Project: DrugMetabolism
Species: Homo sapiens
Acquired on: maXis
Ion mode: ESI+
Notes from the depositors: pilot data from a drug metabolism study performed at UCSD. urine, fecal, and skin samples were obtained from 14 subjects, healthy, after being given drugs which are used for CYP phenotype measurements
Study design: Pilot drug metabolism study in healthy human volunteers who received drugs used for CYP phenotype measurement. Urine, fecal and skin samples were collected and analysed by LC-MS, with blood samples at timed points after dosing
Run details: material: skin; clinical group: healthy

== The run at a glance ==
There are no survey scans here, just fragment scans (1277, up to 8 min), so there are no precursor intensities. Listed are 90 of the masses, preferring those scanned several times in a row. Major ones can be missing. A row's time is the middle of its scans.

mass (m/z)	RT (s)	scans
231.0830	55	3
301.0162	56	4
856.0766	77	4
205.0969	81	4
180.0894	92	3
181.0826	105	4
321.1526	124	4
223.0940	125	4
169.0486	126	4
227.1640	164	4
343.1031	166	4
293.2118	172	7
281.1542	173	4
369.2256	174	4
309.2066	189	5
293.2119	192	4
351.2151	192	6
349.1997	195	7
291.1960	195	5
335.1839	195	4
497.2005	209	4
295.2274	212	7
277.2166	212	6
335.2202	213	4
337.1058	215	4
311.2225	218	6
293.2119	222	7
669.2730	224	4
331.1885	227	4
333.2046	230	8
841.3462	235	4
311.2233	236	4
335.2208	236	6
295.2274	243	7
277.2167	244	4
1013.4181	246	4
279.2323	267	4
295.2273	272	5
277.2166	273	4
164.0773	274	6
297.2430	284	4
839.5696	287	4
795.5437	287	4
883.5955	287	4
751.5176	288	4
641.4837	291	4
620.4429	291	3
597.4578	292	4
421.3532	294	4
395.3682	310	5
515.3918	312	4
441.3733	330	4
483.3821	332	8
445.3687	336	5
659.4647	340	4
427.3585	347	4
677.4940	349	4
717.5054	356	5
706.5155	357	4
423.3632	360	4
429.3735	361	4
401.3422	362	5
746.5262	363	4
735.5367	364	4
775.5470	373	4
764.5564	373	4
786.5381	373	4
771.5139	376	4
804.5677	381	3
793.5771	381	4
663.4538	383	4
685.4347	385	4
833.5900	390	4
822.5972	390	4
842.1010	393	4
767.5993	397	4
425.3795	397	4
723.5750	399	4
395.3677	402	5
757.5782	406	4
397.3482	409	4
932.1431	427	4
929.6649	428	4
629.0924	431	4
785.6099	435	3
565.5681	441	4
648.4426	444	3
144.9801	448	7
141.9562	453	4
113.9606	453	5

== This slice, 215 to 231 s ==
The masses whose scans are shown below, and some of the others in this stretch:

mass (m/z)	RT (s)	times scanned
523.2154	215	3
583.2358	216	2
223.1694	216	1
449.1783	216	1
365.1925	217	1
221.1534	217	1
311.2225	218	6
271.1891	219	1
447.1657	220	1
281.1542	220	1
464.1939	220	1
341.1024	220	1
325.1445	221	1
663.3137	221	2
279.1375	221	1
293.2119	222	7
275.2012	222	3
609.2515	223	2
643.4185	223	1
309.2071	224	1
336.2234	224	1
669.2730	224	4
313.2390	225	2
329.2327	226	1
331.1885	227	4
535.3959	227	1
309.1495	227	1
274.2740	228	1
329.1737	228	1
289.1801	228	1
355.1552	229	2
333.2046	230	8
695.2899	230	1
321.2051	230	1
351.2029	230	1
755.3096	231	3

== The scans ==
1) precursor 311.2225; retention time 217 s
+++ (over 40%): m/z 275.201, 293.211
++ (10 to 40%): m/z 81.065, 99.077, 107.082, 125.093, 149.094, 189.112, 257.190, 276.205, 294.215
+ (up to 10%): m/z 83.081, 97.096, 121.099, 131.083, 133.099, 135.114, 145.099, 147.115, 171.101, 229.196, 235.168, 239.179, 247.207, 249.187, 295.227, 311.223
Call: Composition C18H31O4+; not identified further.
Peak assignments:
121.099 C9H13+ loss of C9H18O4
133.099 C10H13+ loss of C8H18O4
145.099 C11H13+
147.115 C11H15+ loss of C7H16O4
149.094 C10H13O+ loss of C8H18O3
171.101 C9H15O3+ loss of C9H16O
189.112 C9H17O4+ loss of C9H14
229.196 C17H25+
235.168 C15H23O2+ loss of C3H8O2
239.179 C18H23+
247.207 C17H27O+ loss of CH2O2 + H2O
257.190 C18H25O+ loss of 3 H2O
275.201 C18H27O2+ loss of 2 H2O
293.211 C18H29O3+ loss of H2O
311.223 C18H31O4+ (precursor)

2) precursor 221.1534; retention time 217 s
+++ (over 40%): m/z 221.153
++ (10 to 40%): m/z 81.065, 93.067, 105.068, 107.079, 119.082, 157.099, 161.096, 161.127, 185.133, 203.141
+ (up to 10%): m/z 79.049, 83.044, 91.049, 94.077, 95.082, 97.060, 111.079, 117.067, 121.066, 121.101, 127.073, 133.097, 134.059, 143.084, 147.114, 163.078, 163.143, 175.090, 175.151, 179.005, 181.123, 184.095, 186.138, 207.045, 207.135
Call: Composition C14H21O2+; not identified further.

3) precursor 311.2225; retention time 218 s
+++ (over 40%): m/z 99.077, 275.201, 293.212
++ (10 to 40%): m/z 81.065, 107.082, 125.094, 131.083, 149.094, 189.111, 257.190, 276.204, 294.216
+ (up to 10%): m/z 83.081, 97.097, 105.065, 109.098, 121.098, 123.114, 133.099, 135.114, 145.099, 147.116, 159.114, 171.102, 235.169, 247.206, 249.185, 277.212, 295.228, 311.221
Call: Composition C18H31O4+; not identified further.
Peak assignments:
125.094 C8H13O+ loss of C10H18O3
133.099 C10H13+ loss of C8H18O4
145.099 C11H13+
147.116 C11H15+ loss of C7H16O4
149.094 C10H13O+ loss of C8H18O3
171.102 C9H15O3+ loss of C9H16O
189.111 C9H17O4+ loss of C9H14
235.169 C15H23O2+ loss of C3H8O2
247.206 C17H27O+ loss of CH2O2 + H2O
249.185 C16H25O2+ loss of C2H6O2
257.190 C18H25O+ loss of 3 H2O
275.201 C18H27O2+ loss of 2 H2O
293.212 C18H29O3+ loss of H2O
311.221 C18H31O4+ (precursor)

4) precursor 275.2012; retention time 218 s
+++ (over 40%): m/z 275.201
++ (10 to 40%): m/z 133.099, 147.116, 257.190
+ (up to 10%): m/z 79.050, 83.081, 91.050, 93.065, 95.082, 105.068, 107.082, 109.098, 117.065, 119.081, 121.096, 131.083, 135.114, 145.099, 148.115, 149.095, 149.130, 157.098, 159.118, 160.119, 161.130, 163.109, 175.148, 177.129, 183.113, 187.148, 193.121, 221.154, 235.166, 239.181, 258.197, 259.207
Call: Composition C18H27O2+; not identified further.
Peak assignments:
105.068 C8H9+ loss of C10H18O2
131.083 C10H11+ loss of C8H16O2
133.099 C10H13+ loss of C8H14O2
145.099 C11H13+ loss of C7H14O2
147.116 C11H15+ loss of C7H12O2
149.095 C10H13O+ loss of C8H14O
149.130 C11H17+ loss of C7H10O2
175.148 C13H19+ loss of C5H8O2
187.148 C14H19+ loss of C4H8O2
193.121 C12H17O2+ loss of C6H10
221.154 C14H21O2+ loss of C4H6
235.166 C15H23O2+ loss of C3H4
239.181 C18H23+ loss of 2 H2O
257.190 C18H25O+ loss of H2O
275.201 C18H27O2+ (precursor)

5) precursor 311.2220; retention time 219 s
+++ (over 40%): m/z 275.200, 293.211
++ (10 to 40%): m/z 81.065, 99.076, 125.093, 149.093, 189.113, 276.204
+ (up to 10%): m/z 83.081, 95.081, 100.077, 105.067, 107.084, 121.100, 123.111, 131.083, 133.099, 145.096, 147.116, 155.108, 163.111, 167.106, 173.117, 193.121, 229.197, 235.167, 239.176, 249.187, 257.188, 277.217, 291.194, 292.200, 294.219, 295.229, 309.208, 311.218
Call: Ion C18H31O4+, likely [M+H]+ of C18H30O4; structure open.
Peak assignments:
107.084 C8H11+
121.100 C9H13+ loss of C9H18O4
133.099 C10H13+ loss of C8H18O4
147.116 C11H15+ loss of C7H16O4
163.111 C11H15O+ loss of C7H16O3
167.106 C10H15O2+ loss of C8H16O2
173.117 C9H17O3+ loss of C9H14O
189.113 C9H17O4+ loss of C9H14
193.121 C12H17O2+ loss of C6H14O2
235.167 C15H23O2+ loss of C3H8O2
239.176 C18H23+
257.188 C18H25O+ loss of 3 H2O
275.200 C18H27O2+ loss of 2 H2O
293.211 C18H29O3+ loss of H2O
311.218 C18H31O4+ (precursor)

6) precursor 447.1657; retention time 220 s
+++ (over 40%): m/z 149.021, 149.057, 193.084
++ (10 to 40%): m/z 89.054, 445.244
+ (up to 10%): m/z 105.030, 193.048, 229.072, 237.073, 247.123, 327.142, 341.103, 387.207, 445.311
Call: Best ion formula, uncertain: C23H27O9+. A better scan would help confirm this. Much of the strong signal is not assigned to this ion.

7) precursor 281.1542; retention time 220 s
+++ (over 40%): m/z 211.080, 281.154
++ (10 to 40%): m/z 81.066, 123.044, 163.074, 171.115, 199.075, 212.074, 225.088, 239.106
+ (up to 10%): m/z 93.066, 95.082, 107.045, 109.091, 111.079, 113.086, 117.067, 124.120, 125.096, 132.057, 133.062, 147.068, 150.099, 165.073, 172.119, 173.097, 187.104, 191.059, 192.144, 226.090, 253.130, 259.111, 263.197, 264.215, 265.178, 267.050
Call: Best ion formula, uncertain: C19H21O2+.

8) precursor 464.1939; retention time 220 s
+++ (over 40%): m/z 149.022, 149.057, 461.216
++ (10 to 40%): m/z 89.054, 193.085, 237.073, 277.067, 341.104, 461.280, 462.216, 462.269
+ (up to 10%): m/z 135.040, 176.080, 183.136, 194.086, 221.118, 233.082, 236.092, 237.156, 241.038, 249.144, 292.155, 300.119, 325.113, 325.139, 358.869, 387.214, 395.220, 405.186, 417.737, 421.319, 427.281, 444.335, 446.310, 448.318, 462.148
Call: Best ion formula, uncertain: C23H30NO9+. Another ion of the same compound would help confirm this.
Peak assignments:
149.022 C8H5O3+
149.057 C9H9O2+
183.136 C11H19O2+
193.085 C11H13O3+
221.118 C13H17O3+
236.092 C12H14NO4+
237.073 C12H13O5+
277.067 C14H13O6+ loss of C9H17NO3
292.155 C16H22NO4+ loss of C7H8O5
325.139 C20H21O4+ loss of C3H9NO5
405.186 C22H29O7+ loss of CHNO2

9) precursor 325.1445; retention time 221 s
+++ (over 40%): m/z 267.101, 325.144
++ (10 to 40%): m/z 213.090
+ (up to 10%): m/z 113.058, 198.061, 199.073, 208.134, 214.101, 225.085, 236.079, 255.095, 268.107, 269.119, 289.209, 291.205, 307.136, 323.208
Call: Best ion formula, uncertain: C20H21O4+.
Ranked candidates for C20H20O4 [M+H]+:
C=CC(=O)Oc1c2c(c(OCC3CO3)c3ccccc13)CCCC2 (0.14)
other (0.86)
Peak assignments:
113.058 C6H9O2+
199.073 C13H11O2+ loss of C7H10O2
213.090 C14H13O2+ loss of C6H8O2
267.101 C17H15O3+ loss of C3H6O
269.119 C17H17O3+ loss of C3H4O
325.144 C20H21O4+ (precursor)

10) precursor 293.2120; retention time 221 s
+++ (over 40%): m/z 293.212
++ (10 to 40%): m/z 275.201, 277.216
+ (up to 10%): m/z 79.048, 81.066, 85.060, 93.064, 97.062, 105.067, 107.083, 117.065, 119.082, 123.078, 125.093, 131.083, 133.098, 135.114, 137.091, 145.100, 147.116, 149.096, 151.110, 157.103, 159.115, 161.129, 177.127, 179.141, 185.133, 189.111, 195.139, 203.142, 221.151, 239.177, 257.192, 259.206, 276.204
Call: Elutes with scan 5, and the two masses fit one molecule, C18H30O4, as [M+H]+ there and [M+H-H2O]+ here. That would make the ion C18H29O3+.
Peak assignments:
145.100 C11H13+ loss of C7H16O3
147.116 C11H15+ loss of C7H14O3
149.096 C10H13O+ loss of C8H16O2
151.110 C10H15O+ loss of C8H14O2
159.115 C12H15+ loss of C6H14O3
177.127 C12H17O+ loss of C6H12O2
179.141 C12H19O+ loss of C6H10O2
195.139 C12H19O2+ loss of C6H10O
203.142 C14H19O+ loss of C4H10O2
221.151 C14H21O2+ loss of C4H8O
239.177 C18H23+ loss of 3 H2O
275.201 C18H27O2+ loss of H2O
293.212 C18H29O3+ (precursor)

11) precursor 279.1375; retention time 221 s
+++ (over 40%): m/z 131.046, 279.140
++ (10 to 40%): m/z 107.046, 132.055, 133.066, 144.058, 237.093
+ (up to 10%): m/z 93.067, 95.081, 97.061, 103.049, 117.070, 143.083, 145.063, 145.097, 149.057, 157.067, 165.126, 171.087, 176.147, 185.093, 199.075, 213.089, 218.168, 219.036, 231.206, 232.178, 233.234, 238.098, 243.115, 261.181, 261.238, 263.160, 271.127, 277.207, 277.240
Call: Best ion formula, uncertain: C19H19O2+.

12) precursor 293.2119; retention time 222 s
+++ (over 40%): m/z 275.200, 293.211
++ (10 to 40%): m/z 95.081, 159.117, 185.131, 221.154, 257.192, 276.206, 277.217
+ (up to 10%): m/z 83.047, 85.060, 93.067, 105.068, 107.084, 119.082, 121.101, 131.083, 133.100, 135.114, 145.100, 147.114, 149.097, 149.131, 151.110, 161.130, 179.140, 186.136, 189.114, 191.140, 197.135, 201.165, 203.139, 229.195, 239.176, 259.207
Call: Comes out with scan 5, and together they fit one molecule, C18H30O4, as [M+H]+ there and [M+H-H2O]+ here. The ion is then C18H29O3+.
Peak assignments:
105.068 C8H9+ loss of C10H20O3
107.084 C8H11+ loss of C10H18O3
121.101 C9H13+ loss of C9H16O3
133.100 C10H13+ loss of C8H16O3
145.100 C11H13+ loss of C7H16O3
147.114 C11H15+ loss of C7H14O3
149.097 C10H13O+ loss of C8H16O2
149.131 C11H17+ loss of C7H12O3
151.110 C10H15O+ loss of C8H14O2
159.117 C12H15+ loss of C6H14O3
191.140 C13H19O+ loss of C5H10O2
201.165 C15H21+ loss of C3H8O3
221.154 C14H21O2+ loss of C4H8O
229.195 C17H25+ loss of CH2O2 + H2O
239.176 C18H23+ loss of 3 H2O
275.200 C18H27O2+ loss of H2O
293.211 C18H29O3+ (precursor)

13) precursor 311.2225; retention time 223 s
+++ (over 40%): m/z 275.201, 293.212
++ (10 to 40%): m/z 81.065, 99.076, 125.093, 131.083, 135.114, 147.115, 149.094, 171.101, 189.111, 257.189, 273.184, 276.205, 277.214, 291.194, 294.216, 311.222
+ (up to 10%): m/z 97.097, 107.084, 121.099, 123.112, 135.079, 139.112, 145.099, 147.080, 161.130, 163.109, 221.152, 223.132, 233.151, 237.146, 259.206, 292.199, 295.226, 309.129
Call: Composition C18H31O4+; not identified further.
Peak assignments:
107.084 C8H11+
121.099 C9H13+ loss of C9H18O4
135.079 C9H11O+ loss of C9H20O3
139.112 C9H15O+ loss of C9H16O3
145.099 C11H13+
147.080 C10H11O+
147.115 C11H15+ loss of C7H16O4
149.094 C10H13O+ loss of C8H18O3
171.101 C9H15O3+ loss of C9H16O
189.111 C9H17O4+ loss of C9H14
221.152 C14H21O2+ loss of C4H10O2
223.132 C13H19O3+ loss of C5H12O
233.151 C15H21O2+
237.146 C14H21O3+ loss of C4H10O
257.189 C18H25O+ loss of 3 H2O
275.201 C18H27O2+ loss of 2 H2O
293.212 C18H29O3+ loss of H2O
311.222 C18H31O4+ (precursor)

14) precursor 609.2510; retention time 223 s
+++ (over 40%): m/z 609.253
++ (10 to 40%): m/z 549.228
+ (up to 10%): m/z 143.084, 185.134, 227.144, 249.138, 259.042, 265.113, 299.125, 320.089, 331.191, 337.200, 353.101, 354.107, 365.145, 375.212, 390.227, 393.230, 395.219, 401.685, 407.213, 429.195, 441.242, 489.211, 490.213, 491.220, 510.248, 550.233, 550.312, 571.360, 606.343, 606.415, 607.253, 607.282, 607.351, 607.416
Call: Best ion formula, uncertain: C28H42NaO13+.
Peak assignments:
227.144 C16H19O+
331.191 C20H27O4+
353.101 C11H22NaO11+
365.145 C15H25O10+
429.195 C17H33O12+ loss of C11H9NaO
491.220 C24H36NaO9+ loss of C4H6O4
549.228 C26H38NaO11+ loss of C2H4O2
609.253 C28H42NaO13+ (precursor)

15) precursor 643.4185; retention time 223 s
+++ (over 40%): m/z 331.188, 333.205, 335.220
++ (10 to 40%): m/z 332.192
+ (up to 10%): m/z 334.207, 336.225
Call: Tentative formulas, best first: C36H60NaO8+ 0.10.

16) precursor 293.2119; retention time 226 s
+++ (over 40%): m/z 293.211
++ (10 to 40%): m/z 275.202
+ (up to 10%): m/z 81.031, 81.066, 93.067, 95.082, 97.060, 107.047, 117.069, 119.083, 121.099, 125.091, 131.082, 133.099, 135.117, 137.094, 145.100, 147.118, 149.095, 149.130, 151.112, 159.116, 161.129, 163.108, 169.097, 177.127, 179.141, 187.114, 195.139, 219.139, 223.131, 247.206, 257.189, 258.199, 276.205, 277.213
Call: Elutes with scan 5, and the two masses fit one molecule, C18H30O4, as [M+H]+ there and [M+H-H2O]+ here. So this ion is probably C18H29O3+.
Peak assignments:
117.069 C9H9+ loss of C9H20O3
133.099 C10H13+ loss of C8H16O3
135.117 C10H15+ loss of C8H14O3
137.094 C9H13O+ loss of C9H16O2
145.100 C11H13+ loss of C7H16O3
147.118 C11H15+ loss of C7H14O3
149.095 C10H13O+ loss of C8H16O2
151.112 C10H15O+ loss of C8H14O2
159.116 C12H15+ loss of C6H14O3
177.127 C12H17O+ loss of C6H12O2
179.141 C12H19O+ loss of C6H10O2
195.139 C12H19O2+ loss of C6H10O
219.139 C14H19O2+ loss of C4H10O
223.131 C13H19O3+ loss of C5H10
247.206 C17H27O+ loss of CH2O2
257.189 C18H25O+ loss of 2 H2O
275.202 C18H27O2+ loss of H2O
293.211 C18H29O3+ (precursor)

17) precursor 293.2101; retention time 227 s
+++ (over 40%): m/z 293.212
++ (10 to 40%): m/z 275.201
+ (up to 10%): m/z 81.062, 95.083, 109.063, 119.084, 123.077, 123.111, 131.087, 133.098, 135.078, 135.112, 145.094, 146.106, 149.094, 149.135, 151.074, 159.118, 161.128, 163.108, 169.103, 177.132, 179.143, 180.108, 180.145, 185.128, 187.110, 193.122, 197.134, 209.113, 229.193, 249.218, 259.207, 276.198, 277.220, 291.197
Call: Appears at about the same time as scan 5, and the two masses fit one molecule, C18H30O4, as [M+H]+ there and [M+H-H2O]+ here. That would make the ion C18H29O3+.
Peak assignments:
109.063 C7H9O+ loss of C11H20O2
119.084 C9H11+ loss of C9H18O3
131.087 C10H11+ loss of C8H18O3
149.094 C10H13O+ loss of C8H16O2
151.074 C9H11O2+ loss of C9H18O
159.118 C12H15+ loss of C6H14O3
179.143 C12H19O+ loss of C6H10O2
193.122 C12H17O2+ loss of C6H12O
229.193 C17H25+ loss of CH2O2 + H2O
249.218 C17H29O+ loss of CO2
275.201 C18H27O2+ loss of H2O
293.212 C18H29O3+ (precursor)

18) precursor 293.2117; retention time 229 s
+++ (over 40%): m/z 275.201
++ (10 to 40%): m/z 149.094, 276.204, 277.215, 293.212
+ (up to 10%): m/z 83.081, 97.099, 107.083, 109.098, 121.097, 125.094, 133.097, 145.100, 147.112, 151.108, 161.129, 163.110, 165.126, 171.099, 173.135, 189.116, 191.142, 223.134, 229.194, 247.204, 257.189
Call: Comes out with scan 5, and together they fit one molecule, C18H30O4, as [M+H]+ there and [M+H-H2O]+ here. That would make the ion C18H29O3+.
Peak assignments:
97.099 C7H13+ loss of C11H16O3
125.094 C8H13O+ loss of C10H16O2
145.100 C11H13+ loss of C7H16O3
149.094 C10H13O+ loss of C8H16O2
163.110 C11H15O+ loss of C7H14O2
165.126 C11H17O+ loss of C7H12O2
191.142 C13H19O+ loss of C5H10O2
223.134 C13H19O3+ loss of C5H10
229.194 C17H25+ loss of CH2O2 + H2O
247.204 C17H27O+ loss of CH2O2
257.189 C18H25O+ loss of 2 H2O
275.201 C18H27O2+ loss of H2O
293.212 C18H29O3+ (precursor)

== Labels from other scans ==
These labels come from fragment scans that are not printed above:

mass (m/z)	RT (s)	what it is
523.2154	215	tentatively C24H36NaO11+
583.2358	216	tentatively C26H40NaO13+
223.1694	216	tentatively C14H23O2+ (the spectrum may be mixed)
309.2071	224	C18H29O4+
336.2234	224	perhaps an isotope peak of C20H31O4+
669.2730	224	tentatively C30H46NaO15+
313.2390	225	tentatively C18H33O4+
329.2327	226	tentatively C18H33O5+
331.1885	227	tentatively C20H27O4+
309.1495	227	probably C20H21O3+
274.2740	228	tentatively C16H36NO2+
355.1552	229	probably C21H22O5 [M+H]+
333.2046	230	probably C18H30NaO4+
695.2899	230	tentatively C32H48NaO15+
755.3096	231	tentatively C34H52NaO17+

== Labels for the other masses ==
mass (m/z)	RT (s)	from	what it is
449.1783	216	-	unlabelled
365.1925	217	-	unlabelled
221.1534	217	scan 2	probably C14H21O2+
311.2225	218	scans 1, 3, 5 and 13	probably C18H30O4 [M+H]+
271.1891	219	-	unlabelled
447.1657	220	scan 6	tentatively C23H27O9+ (the spectrum may be mixed)
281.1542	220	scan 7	tentatively C19H21O2+
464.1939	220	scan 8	tentatively C23H30NO9+
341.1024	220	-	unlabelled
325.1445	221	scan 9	tentatively C20H21O4+
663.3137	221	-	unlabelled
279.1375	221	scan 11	tentatively C19H19O2+
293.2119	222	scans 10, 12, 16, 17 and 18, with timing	probably [M+H-H2O]+ of the molecule that gives 311.2225 (C18H30O4)
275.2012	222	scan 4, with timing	probably [M+H-2H2O]+ of the molecule that gives 311.2225 (C18H30O4)
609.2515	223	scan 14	tentatively C28H42NaO13+
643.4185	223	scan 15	unlabelled
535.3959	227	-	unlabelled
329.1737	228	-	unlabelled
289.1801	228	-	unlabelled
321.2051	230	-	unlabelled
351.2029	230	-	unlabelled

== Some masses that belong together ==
- At 218 s, 3 masses probably come from one molecule, C18H30O4: 311.2225 [M+H]+, 293.2119 [M+H-H2O]+ and 275.2012 [M+H-2H2O]+.